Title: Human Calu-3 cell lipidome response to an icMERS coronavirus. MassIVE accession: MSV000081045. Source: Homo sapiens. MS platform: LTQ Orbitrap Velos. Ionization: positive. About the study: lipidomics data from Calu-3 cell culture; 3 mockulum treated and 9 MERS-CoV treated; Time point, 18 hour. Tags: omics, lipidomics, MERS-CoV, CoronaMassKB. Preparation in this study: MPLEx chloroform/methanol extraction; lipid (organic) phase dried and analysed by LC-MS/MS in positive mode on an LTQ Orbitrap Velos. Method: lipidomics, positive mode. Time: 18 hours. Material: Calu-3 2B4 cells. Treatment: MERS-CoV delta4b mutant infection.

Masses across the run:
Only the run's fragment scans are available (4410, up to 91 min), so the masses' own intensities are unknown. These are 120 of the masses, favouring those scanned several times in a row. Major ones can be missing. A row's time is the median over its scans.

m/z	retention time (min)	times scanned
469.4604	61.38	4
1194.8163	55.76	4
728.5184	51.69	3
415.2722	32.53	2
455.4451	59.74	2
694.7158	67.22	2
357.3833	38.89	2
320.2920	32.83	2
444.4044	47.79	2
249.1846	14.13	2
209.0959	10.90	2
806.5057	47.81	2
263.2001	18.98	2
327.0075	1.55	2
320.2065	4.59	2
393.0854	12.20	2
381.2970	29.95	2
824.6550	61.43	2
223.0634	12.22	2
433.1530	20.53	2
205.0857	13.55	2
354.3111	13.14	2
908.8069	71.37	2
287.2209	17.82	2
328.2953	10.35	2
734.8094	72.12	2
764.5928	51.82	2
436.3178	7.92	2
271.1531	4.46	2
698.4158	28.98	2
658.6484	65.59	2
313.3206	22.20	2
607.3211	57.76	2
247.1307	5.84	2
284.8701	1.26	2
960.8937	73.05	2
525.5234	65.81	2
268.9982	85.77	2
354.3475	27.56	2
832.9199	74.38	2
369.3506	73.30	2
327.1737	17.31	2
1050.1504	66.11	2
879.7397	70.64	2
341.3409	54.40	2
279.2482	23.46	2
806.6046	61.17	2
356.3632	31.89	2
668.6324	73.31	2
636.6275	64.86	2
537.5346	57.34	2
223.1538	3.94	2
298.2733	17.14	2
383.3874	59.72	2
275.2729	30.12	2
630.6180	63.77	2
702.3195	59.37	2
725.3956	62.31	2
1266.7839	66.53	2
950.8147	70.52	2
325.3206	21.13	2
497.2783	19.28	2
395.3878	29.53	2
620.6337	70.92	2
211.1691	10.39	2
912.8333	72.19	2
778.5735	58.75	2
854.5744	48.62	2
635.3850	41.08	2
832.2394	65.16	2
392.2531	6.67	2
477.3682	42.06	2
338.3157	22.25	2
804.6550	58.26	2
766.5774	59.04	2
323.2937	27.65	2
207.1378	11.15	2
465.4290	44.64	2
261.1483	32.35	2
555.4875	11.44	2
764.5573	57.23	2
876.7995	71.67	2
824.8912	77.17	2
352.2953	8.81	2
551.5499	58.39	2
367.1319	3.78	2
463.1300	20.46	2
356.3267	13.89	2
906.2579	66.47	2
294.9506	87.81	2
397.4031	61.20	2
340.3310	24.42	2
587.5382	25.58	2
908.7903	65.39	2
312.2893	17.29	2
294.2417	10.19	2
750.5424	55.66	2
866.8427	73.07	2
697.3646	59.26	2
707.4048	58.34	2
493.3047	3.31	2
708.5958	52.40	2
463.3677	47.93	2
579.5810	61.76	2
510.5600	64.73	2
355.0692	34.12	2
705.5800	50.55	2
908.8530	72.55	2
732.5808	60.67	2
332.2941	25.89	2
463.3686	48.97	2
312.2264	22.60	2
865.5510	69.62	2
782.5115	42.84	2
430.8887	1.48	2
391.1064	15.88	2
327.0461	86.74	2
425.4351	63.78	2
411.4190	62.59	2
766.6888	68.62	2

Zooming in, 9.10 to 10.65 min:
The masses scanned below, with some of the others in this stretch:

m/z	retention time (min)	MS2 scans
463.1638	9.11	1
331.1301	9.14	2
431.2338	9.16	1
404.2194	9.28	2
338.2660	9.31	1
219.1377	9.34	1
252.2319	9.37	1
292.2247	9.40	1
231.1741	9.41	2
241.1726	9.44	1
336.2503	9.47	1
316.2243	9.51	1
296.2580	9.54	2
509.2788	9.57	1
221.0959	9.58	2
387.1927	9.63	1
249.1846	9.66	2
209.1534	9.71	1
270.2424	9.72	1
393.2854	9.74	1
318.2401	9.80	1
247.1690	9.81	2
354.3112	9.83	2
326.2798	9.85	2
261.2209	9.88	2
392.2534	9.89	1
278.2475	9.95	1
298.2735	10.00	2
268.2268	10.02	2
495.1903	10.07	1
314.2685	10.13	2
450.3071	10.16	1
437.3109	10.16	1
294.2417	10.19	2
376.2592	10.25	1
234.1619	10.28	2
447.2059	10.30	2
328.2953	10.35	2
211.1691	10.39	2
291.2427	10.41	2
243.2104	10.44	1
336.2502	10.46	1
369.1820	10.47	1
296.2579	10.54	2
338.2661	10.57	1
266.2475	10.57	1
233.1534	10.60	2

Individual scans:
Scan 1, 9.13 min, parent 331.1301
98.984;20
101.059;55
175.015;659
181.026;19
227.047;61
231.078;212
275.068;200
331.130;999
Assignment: Ion formula probably C15H24O6P+. Estimated probability 0.50.
Candidates for C15H23O6P [M+H]+, with the chance of each:
  CCCCOP(=O)(OCC1(CO)COC1)Oc1ccccc1 (in silico), p=15%
  not listed, p=85%
Assigned peaks:
  331.130 C15H24O6P+ (precursor)
  275.068 C11H16O6P+
  231.078 C10H16O4P+
  227.047 C10H12O4P+
  175.015 C6H8O4P+
  101.059 C5H9O2+

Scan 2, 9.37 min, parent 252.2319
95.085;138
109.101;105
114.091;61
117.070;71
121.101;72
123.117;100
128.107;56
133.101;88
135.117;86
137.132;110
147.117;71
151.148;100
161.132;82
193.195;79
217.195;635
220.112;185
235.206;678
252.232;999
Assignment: The ion is C16H30NO+. Estimated probability 0.98.
Assigned peaks:
  252.232 C16H30NO+ (precursor)
  235.206 C16H27O+
  217.195 C16H25+
  193.195 C14H25+
  151.148 C11H19+
  137.132 C10H17+
  135.117 C10H15+
  133.101 C10H13+
  128.107 C7H14NO+
  123.117 C9H15+
  121.101 C9H13+
  117.070 C9H9+
  114.091 C6H12NO+
  109.101 C8H13+
  95.085 C7H11+

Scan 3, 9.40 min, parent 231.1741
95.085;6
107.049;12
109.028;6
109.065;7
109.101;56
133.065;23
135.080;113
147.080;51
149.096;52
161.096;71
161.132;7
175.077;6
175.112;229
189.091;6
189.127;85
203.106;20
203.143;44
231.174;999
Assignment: The ion is C16H23O+. Estimated probability 0.99.
Assigned peaks:
  231.174 C16H23O+ (precursor)
  203.143 C14H19O+
  189.127 C13H17O+
  175.112 C12H15O+
  161.096 C11H13O+
  149.096 C10H13O+
  147.080 C10H11O+
  135.080 C9H11O+
  133.065 C9H9O+
  109.101 C8H13+
  107.049 C7H7O+

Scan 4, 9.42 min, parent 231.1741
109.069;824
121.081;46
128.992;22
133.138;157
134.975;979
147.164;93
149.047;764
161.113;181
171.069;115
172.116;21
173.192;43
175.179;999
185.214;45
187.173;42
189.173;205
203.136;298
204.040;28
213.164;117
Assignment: The ion is C16H23O+. A better scan would help confirm this. Some main peaks are unassigned, so the spectrum may be mixed.

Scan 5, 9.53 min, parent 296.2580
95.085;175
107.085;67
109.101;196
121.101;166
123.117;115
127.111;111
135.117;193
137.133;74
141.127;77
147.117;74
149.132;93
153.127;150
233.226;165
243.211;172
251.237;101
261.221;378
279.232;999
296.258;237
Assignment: The ion is C18H34NO2+. Estimated probability 0.98.
Assigned peaks:
  296.258 C18H34NO2+ (precursor)
  279.232 C18H31O2+
  261.221 C18H29O+
  251.237 C17H31O+
  243.211 C18H27+
  233.226 C17H29+
  153.127 C10H17O+
  149.132 C11H17+
  147.117 C11H15+
  141.127 C9H17O+
  137.133 C10H17+
  135.117 C10H15+
  127.111 C8H15O+
  123.117 C9H15+
  121.101 C9H13+
  109.101 C8H13+
  107.085 C8H11+
  95.085 C7H11+

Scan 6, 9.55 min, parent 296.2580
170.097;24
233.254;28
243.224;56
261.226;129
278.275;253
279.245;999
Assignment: The ion is C18H34NO2+. A better scan would help confirm this. Some main peaks are unassigned, so the spectrum may be mixed.

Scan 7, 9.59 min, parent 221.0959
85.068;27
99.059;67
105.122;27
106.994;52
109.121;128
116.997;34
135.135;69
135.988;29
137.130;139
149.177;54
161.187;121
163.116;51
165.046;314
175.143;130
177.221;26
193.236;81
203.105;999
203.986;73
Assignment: The ion is C16H13O+. A better scan would help confirm this. Some main peaks are unassigned, so the spectrum may be mixed.

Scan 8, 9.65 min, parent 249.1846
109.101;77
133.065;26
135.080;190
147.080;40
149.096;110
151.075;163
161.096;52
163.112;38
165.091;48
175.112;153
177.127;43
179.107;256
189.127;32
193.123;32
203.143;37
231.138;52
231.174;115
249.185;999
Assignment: C16H25O2+; most likely C16H24O2 as [M+H]+. No structure assigned. Estimated probability 0.97.
Assigned peaks:
  249.185 C16H25O2+ (precursor)
  231.174 C16H23O+
  203.143 C14H19O+
  193.123 C12H17O2+
  189.127 C13H17O+
  179.107 C11H15O2+
  177.127 C12H17O+
  175.112 C12H15O+
  165.091 C10H13O2+
  163.112 C11H15O+
  161.096 C11H13O+
  151.075 C9H11O2+
  149.096 C10H13O+
  147.080 C10H11O+
  135.080 C9H11O+
  133.065 C9H9O+
  109.101 C8H13+

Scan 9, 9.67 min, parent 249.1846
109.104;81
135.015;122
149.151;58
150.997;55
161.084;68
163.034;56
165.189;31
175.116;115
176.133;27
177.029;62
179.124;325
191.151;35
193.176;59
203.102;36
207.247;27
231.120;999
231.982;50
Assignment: The ion is C16H25O2+. A better scan would help confirm this. Some main peaks are unassigned, so the spectrum may be mixed.

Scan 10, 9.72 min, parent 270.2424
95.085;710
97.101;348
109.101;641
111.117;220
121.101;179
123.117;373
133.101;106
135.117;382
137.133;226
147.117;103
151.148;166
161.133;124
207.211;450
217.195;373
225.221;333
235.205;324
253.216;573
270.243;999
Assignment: The ion is C16H32NO2+. Estimated probability 0.99.
Assigned peaks:
  270.243 C16H32NO2+ (precursor)
  253.216 C16H29O2+
  235.205 C16H27O+
  225.221 C15H29O+
  217.195 C16H25+
  207.211 C15H27+
  151.148 C11H19+
  147.117 C11H15+
  137.133 C10H17+
  135.117 C10H15+
  133.101 C10H13+
  123.117 C9H15+
  121.101 C9H13+
  111.117 C8H15+
  109.101 C8H13+
  97.101 C7H13+
  95.085 C7H11+

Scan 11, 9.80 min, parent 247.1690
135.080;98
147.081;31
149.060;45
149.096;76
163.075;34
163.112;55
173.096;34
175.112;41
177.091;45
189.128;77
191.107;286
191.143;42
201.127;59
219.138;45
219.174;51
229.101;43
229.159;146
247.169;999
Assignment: The ion is C16H23O2+. Estimated probability 0.99.
Assigned peaks:
  247.169 C16H23O2+ (precursor)
  229.159 C16H21O+
  219.174 C15H23O+
  219.138 C14H19O2+
  201.127 C14H17O+
  191.143 C13H19O+
  191.107 C12H15O2+
  189.128 C13H17O+
  177.091 C11H13O2+
  175.112 C12H15O+
  173.096 C12H13O+
  163.112 C11H15O+
  163.075 C10H11O2+
  149.096 C10H13O+
  149.060 C9H9O2+
  147.081 C10H11O+
  135.080 C9H11O+

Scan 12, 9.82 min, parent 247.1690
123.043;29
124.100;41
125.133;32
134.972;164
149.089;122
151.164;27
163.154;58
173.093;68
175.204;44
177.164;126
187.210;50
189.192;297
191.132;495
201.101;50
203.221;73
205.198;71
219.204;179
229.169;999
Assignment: The ion is C16H23O2+. A better scan would help confirm this. Some main peaks are unassigned, so the spectrum may be mixed.

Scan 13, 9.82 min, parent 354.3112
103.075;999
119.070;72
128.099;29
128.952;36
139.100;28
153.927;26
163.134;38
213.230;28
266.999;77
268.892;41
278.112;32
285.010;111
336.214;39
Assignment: Reads as siloxane background ion. A better scan would help confirm this. Estimated probability 0.93.

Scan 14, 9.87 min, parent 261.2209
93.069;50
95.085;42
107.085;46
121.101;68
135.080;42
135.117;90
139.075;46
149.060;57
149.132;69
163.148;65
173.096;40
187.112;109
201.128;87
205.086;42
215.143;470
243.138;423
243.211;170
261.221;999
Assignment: The ion is C18H29O+.

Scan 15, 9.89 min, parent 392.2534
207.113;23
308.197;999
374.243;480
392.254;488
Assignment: C21H34N3O4+; most likely C21H33N3O4 as [M+H]+. No structure assigned. Estimated probability 0.99.
Candidates for C21H33N3O4 [M+H]+, with the chance of each:
  CC(C)(C)C(=O)Nc1cc(NC(=O)C(C)(C)C)c(O)c(NC(=O)C(C)(C)C)c1 (in silico), p=4%
  CC(C)CC(=O)Nc1cc(NC(=O)CC(C)C)c(O)c(NC(=O)CC(C)C)c1 (in silico), p=4%
  CCCCC(=O)Nc1cc(NC(=O)CCCC)c(O)c(NC(=O)CCCC)c1 (in silico), p=3%
  not listed, p=89%
Assigned peaks:
  392.254 C21H34N3O4+ (precursor)
  374.243 C21H32N3O3+
  308.197 C16H26N3O3+

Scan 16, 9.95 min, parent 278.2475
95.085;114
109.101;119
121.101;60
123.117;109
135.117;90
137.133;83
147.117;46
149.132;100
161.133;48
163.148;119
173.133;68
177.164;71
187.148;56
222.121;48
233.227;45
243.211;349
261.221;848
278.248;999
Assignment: The ion is C18H32NO+. Estimated probability 0.98.
Assigned peaks:
  278.248 C18H32NO+ (precursor)
  261.221 C18H29O+
  243.211 C18H27+
  233.227 C17H29+
  177.164 C13H21+
  163.148 C12H19+
  161.133 C12H17+
  149.132 C11H17+
  147.117 C11H15+
  137.133 C10H17+
  135.117 C10H15+
  123.117 C9H15+
  121.101 C9H13+
  109.101 C8H13+
  95.085 C7H11+

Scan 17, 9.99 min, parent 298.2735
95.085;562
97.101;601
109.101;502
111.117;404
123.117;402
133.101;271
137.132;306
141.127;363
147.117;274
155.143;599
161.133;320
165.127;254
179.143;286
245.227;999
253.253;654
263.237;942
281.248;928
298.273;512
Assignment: The ion is C18H36NO2+. Estimated probability 0.98.
Candidates for C18H35NO2 [M+H]+, with the chance of each:
  10-oxooctadecanamide, CCCCCCCCC(=O)CCCCCCCCC(N)=O, p=42%
  8-(3-octyloxiran-2-yl)octanamide, CCCCCCCCC1OC1CCCCCCCC(N)=O, p=8%
  not listed, p=50%
Assigned peaks:
  298.273 C18H36NO2+ (precursor)
  281.248 C18H33O2+
  263.237 C18H31O+
  253.253 C17H33O+
  245.227 C18H29+
  161.133 C12H17+
  155.143 C10H19O+
  147.117 C11H15+
  141.127 C9H17O+
  137.132 C10H17+
  133.101 C10H13+
  123.117 C9H15+
  111.117 C8H15+
  109.101 C8H13+
  97.101 C7H13+
  95.085 C7H11+

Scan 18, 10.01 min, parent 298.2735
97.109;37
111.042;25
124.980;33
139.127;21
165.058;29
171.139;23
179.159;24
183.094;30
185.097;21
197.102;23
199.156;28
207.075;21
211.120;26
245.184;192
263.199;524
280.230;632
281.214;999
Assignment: Ion formula probably C18H36NO2+. Some main peaks are unassigned, so the spectrum may be mixed.

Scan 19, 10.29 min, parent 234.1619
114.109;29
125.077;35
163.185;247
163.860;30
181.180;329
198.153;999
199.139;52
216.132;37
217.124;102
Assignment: Ion formula probably C12H25ClNO+. A better scan would help confirm this. Some main peaks are unassigned, so the spectrum may be mixed.

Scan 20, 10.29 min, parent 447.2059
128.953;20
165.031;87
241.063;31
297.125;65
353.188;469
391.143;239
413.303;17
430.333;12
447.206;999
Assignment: Losses from the precursor: C4H8 to 391.143. Ranked ion formulas (unconfirmed): C21H37O6P2+ 0.15.

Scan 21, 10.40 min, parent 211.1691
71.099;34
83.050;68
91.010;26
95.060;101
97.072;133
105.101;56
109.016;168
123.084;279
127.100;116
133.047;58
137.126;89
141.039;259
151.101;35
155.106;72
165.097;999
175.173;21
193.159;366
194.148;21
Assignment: Ion formula probably C13H23O2+. Some main peaks are unassigned, so the spectrum may be mixed.

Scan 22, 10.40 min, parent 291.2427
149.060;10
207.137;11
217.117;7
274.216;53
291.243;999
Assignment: C18H31N2O+; most likely C18H30N2O as [M+H]+. No structure assigned. A better scan would help confirm this. Estimated probability 0.76.
Assigned peaks:
  291.243 C18H31N2O+ (precursor)
  274.216 C18H28NO+

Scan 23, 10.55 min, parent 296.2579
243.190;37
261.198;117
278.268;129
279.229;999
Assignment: Ion formula probably C18H34NO2+.

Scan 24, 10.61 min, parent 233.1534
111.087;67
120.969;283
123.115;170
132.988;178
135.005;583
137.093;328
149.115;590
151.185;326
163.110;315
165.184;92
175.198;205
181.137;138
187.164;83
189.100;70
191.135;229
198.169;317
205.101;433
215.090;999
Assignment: The ion is C15H21O2+. A better scan would help confirm this. Some main peaks are unassigned, so the spectrum may be mixed.

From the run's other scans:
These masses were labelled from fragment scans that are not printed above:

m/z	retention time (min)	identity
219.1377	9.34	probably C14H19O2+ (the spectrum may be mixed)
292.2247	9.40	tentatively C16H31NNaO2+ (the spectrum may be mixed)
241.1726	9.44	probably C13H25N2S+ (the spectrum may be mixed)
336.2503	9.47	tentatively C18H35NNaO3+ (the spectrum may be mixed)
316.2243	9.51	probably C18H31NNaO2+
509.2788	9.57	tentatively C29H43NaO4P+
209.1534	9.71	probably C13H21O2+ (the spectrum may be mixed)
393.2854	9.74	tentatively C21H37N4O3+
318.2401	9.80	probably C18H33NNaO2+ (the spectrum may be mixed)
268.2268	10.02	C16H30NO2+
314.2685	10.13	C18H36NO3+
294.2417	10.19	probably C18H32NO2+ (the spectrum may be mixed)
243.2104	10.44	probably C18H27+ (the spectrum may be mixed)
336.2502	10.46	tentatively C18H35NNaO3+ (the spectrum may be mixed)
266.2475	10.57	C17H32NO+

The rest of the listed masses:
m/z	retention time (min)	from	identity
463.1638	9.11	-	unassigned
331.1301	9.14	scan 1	tentatively C15H24O6P+
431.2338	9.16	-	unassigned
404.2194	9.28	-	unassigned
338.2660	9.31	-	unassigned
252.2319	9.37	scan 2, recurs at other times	C16H30NO+ (perhaps background, or a peak's tail)
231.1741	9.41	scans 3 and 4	C16H23O+
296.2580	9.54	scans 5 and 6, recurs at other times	C18H34NO2+ (perhaps background, or a peak's tail)
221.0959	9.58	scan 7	probably C16H13O+ (the spectrum may be mixed)
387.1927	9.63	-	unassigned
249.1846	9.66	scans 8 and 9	probably C16H24O2 [M+H]+
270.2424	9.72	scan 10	C16H32NO2+
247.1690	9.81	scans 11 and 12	C16H23O2+
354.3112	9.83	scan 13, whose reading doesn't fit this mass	unassigned
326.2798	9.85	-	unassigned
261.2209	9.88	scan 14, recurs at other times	probably C18H29O+ (perhaps background, or a peak's tail)
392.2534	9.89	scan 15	probably C21H33N3O4 [M+H]+
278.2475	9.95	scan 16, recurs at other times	C18H32NO+ (perhaps background, or a peak's tail)
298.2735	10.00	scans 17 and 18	C18H36NO2+
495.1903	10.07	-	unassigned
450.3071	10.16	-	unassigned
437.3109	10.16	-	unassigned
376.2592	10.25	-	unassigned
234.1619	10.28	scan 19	tentatively C12H25ClNO+ (the spectrum may be mixed)
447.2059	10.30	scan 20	unassigned
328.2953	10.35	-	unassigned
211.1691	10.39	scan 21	tentatively C13H23O2+ (the spectrum may be mixed)
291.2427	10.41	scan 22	probably C18H30N2O [M+H]+
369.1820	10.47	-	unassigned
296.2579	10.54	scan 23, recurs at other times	tentatively C18H34NO2+ (perhaps background, or a peak's tail)
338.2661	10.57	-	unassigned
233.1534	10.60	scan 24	probably C15H21O2+ (the spectrum may be mixed)